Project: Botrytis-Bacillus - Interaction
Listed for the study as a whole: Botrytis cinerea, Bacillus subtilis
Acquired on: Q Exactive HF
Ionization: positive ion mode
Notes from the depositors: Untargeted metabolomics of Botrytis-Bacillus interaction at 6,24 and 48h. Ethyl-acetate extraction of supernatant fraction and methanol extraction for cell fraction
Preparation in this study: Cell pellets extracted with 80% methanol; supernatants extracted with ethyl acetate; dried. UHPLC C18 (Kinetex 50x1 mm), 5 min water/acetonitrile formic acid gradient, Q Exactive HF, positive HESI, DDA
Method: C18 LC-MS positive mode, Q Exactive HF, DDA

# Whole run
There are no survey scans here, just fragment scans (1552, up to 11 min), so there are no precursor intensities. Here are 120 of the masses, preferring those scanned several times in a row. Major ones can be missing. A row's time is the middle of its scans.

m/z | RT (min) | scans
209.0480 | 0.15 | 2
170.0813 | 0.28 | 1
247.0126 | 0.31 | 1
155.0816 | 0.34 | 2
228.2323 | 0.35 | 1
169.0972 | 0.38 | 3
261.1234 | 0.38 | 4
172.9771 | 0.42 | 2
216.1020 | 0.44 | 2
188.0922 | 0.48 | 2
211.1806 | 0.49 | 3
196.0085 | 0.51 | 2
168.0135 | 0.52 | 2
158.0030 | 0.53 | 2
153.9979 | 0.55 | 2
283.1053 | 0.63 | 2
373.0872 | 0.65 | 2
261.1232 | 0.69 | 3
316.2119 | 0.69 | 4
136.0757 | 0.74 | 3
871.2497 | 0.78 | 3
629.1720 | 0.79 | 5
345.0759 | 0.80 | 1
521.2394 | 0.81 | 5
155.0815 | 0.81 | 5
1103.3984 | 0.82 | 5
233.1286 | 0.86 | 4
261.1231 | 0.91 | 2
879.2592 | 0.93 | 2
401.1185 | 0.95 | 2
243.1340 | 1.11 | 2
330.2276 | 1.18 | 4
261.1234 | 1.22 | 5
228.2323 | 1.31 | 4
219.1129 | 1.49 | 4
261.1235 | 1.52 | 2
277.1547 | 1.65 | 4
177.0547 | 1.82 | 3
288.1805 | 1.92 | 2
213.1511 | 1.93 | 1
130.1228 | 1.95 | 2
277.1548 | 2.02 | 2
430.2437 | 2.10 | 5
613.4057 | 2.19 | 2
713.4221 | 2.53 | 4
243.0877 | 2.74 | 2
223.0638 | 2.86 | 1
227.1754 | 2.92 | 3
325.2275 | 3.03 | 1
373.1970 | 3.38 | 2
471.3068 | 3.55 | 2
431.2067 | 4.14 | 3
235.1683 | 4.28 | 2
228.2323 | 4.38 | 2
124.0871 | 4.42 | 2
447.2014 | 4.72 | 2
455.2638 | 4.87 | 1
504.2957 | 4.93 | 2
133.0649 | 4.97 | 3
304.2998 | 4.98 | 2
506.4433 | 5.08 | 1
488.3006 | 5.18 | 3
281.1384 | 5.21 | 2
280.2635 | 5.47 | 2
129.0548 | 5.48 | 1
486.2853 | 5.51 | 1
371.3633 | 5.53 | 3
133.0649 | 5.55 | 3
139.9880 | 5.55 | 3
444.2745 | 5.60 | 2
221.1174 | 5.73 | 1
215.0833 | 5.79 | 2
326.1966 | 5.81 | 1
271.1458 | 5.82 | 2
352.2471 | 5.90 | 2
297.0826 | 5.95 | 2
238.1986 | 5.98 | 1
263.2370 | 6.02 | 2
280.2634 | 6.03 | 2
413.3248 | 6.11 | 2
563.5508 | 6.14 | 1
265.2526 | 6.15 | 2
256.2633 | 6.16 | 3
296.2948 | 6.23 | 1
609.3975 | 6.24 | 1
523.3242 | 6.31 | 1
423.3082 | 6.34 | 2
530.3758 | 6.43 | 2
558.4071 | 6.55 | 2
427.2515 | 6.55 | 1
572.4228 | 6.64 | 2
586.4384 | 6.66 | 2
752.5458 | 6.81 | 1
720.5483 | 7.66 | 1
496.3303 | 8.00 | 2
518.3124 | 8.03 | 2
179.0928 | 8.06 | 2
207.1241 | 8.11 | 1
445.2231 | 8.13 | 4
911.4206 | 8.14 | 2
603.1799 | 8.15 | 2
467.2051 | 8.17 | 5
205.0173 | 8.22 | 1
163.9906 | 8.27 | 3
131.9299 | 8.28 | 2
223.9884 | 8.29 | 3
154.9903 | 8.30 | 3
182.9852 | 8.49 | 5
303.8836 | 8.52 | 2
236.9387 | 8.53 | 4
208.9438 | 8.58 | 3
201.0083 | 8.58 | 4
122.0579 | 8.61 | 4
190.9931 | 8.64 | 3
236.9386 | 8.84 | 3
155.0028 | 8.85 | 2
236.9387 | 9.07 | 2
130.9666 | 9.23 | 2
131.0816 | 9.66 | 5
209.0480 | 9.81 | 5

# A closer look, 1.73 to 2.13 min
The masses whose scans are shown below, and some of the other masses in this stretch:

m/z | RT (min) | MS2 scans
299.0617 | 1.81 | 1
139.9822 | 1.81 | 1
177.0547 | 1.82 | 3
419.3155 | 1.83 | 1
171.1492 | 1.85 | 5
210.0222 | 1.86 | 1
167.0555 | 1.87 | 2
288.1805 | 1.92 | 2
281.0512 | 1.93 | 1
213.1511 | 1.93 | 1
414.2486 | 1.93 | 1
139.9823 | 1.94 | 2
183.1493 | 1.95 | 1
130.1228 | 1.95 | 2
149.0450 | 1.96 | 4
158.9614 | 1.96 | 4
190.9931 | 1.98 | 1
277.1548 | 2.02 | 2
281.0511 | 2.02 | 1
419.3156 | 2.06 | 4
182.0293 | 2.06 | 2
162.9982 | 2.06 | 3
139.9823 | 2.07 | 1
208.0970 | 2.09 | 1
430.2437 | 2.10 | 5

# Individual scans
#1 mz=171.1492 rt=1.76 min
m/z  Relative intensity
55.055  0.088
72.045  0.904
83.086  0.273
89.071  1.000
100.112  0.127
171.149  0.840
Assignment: Likely formula C9H18N2O ([M+H]+, ion C9H19N2O+).
Chance of each structure for C9H18N2O [M+H]+:
- 3-Cyclohexyl-1,1-dimethylurea, CN(C)C(=O)NC1CCCCC1: 28%
- not listed: 72%
Fragment ions:
- 55.055: C4H7+
- 72.045: C3H6NO+
- 83.086: C6H11+
- 89.071: C3H9N2O+
- 100.112: C6H14N+
- 171.149: C9H19N2O+ (precursor)

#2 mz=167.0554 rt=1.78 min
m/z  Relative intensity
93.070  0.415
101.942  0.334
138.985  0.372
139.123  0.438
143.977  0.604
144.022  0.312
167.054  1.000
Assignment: Likely inorganic or metal-containing ion. This scan alone may not settle the call.

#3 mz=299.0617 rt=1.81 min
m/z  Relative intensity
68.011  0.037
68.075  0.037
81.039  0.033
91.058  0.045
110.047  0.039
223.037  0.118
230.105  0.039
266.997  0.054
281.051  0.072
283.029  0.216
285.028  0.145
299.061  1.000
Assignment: Likely metal adduct ion.

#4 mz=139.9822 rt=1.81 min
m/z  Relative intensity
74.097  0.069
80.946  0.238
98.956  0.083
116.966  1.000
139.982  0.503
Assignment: Likely inorganic or metal-containing ion.

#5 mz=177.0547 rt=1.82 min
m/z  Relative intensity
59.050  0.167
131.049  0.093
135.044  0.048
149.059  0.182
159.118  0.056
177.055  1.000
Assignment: Likely formula C10H8O3 ([M+H]+, ion C10H9O3+).
Chance of each structure for C10H8O3 [M+H]+:
- 4-hydroxy-7,8-dihydronaphthalene-1,2-dione, O=C1C=C(O)C2=C(CCC=C2)C1=O: 12%
- 4-(3-oxobut-1-enyl)cyclohexa-3,5-diene-1,2-dione, CC(=O)C=CC1=CC(=O)C(=O)C=C1: 8%
- 5-hydroxy-4H-chromene-7-carbaldehyde, O=Cc1cc(O)c2c(c1)OC=CC2: 6%
- not listed: 74%
Fragment ions:
- 131.049: C9H7O+
- 135.044: C8H7O2+
- 149.059: C9H9O2+
- 177.055: C10H9O3+ (precursor)

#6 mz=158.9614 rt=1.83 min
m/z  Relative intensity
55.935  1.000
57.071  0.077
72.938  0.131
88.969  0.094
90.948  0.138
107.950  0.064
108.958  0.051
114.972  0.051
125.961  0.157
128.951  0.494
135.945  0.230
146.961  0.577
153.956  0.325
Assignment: Likely salt cluster ion.

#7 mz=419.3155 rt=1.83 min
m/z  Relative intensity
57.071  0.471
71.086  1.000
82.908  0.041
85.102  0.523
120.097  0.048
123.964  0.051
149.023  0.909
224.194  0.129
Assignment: Likely formula C26H42O4 ([M+H]+, ion C26H43O4+). Likely class: Benzene and substituted derivatives.
Fragment ions:
- 57.071: C4H9+
- 71.086: C5H11+
- 85.102: C6H13+
- 149.023: C8H5O3+

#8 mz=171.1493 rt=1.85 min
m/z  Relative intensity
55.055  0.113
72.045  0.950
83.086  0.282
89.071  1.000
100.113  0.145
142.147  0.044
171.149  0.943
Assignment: Likely formula C9H18N2O ([M+H]+, ion C9H19N2O+).
Chance of each structure for C9H18N2O [M+H]+:
- 3-Cyclohexyl-1,1-dimethylurea, CN(C)C(=O)NC1CCCCC1: 28%
- not listed: 72%
Fragment ions:
- 55.055: C4H7+
- 72.045: C3H6NO+
- 83.086: C6H11+
- 89.071: C3H9N2O+
- 100.113: C6H14N+
- 171.149: C9H19N2O+ (precursor)

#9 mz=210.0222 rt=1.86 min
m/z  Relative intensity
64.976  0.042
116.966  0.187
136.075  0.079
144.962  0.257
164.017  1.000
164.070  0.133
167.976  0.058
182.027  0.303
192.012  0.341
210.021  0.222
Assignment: Likely formula C9H7NO3S ([M+H]+, ion C9H8NO3S+).
Fragment ions:
- 164.017: C8H6NOS+
- 182.027: C8H8NO2S+
- 192.012: C9H6NO2S+
- 210.021: C9H8NO3S+ (precursor)

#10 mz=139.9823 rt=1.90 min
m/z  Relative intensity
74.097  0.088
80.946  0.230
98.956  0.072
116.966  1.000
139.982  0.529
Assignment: Likely inorganic or metal-containing ion.

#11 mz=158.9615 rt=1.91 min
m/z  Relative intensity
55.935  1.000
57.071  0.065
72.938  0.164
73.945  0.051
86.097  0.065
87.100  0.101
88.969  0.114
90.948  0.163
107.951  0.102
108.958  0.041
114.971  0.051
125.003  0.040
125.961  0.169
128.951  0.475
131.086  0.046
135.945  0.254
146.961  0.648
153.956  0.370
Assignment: Likely salt cluster ion.

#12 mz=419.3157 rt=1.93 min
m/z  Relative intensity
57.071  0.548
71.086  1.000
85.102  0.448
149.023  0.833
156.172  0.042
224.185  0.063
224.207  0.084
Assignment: Likely formula C26H42O4 ([M+H]+, ion C26H43O4+). Likely class: Benzene and substituted derivatives.
Fragment ions:
- 57.071: C4H9+
- 71.086: C5H11+
- 85.102: C6H13+
- 149.023: C8H5O3+

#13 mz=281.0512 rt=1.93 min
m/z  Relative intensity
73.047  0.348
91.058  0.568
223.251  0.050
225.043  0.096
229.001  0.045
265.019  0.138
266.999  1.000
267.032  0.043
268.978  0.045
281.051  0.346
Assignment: Likely siloxane background ion.

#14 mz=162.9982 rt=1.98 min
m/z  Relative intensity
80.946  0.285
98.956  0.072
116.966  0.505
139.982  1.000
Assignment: Likely inorganic or metal-containing ion.

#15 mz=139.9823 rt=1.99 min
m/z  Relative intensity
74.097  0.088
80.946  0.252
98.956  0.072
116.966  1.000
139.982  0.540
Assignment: Likely inorganic or metal-containing ion.

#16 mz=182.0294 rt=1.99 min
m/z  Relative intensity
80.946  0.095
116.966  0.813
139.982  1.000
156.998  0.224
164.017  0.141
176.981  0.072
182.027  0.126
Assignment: Likely inorganic or metal-containing ion.

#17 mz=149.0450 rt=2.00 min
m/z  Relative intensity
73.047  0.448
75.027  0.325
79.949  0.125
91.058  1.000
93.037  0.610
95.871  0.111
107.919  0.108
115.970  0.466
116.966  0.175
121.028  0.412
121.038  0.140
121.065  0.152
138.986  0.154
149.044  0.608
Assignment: No annotation.

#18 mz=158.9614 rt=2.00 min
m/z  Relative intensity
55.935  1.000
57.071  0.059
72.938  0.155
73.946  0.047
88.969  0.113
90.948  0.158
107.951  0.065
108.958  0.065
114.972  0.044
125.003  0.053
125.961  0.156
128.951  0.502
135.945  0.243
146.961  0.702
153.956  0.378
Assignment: Likely salt cluster ion.

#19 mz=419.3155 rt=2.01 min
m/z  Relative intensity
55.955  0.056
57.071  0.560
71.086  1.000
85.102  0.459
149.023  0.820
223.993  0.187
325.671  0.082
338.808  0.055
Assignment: Likely formula C26H42O4 ([M+H]+, ion C26H43O4+). Likely class: Benzene and substituted derivatives.
Fragment ions:
- 57.071: C4H9+
- 71.086: C5H11+
- 85.102: C6H13+
- 149.023: C8H5O3+

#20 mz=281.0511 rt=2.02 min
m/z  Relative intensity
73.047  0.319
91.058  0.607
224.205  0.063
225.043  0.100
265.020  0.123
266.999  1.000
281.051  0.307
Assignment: Likely siloxane background ion.

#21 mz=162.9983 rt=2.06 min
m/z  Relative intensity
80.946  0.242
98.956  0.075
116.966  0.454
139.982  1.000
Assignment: Likely inorganic or metal-containing ion.

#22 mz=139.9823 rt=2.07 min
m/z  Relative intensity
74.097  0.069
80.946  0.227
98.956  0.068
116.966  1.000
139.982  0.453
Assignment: Likely inorganic or metal-containing ion.

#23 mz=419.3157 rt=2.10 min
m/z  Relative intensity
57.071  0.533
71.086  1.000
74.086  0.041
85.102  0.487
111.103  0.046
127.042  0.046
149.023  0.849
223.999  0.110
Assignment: Likely formula C26H42O4 ([M+H]+, ion C26H43O4+).
Fragment ions:
- 57.071: C4H9+
- 71.086: C5H11+
- 85.102: C6H13+
- 149.023: C8H5O3+

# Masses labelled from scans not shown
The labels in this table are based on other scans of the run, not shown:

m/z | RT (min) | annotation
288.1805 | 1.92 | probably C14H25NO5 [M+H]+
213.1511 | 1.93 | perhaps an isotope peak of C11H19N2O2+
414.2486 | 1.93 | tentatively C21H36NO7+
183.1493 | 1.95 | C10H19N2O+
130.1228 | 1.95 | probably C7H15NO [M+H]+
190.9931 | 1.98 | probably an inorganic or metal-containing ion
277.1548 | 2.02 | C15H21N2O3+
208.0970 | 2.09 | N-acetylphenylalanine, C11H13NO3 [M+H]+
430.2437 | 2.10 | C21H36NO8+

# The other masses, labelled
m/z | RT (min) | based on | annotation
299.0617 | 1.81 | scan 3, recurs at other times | probably a metal adduct ion (perhaps background, or a peak's tail)
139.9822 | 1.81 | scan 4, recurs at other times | probably an inorganic or metal-containing ion (perhaps background, or a peak's tail)
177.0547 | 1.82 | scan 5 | probably C10H8O3 [M+H]+
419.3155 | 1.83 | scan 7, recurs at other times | probably C26H42O4 [M+H]+ (perhaps background, or a peak's tail)
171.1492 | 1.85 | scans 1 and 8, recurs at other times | probably C9H18N2O [M+H]+ (perhaps background, or a peak's tail)
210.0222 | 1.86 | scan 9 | probably C9H7NO3S [M+H]+
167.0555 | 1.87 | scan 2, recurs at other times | probably an inorganic or metal-containing ion (perhaps background, or a peak's tail)
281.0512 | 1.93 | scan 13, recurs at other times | probably a siloxane background ion (perhaps background, or a peak's tail)
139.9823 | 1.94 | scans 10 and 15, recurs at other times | probably an inorganic or metal-containing ion (perhaps background, or a peak's tail)
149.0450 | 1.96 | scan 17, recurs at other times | unassigned (perhaps background, or a peak's tail)
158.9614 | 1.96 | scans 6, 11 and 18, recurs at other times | probably a salt cluster ion (perhaps background, or a peak's tail)
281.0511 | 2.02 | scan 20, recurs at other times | probably a siloxane background ion (perhaps background, or a peak's tail)
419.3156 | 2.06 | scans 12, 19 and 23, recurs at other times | probably C26H42O4 [M+H]+ (perhaps background, or a peak's tail)
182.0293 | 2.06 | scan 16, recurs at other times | probably an inorganic or metal-containing ion (perhaps background, or a peak's tail)
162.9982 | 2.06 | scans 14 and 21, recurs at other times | probably an inorganic or metal-containing ion (perhaps background, or a peak's tail)
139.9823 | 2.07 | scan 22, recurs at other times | probably an inorganic or metal-containing ion (perhaps background, or a peak's tail)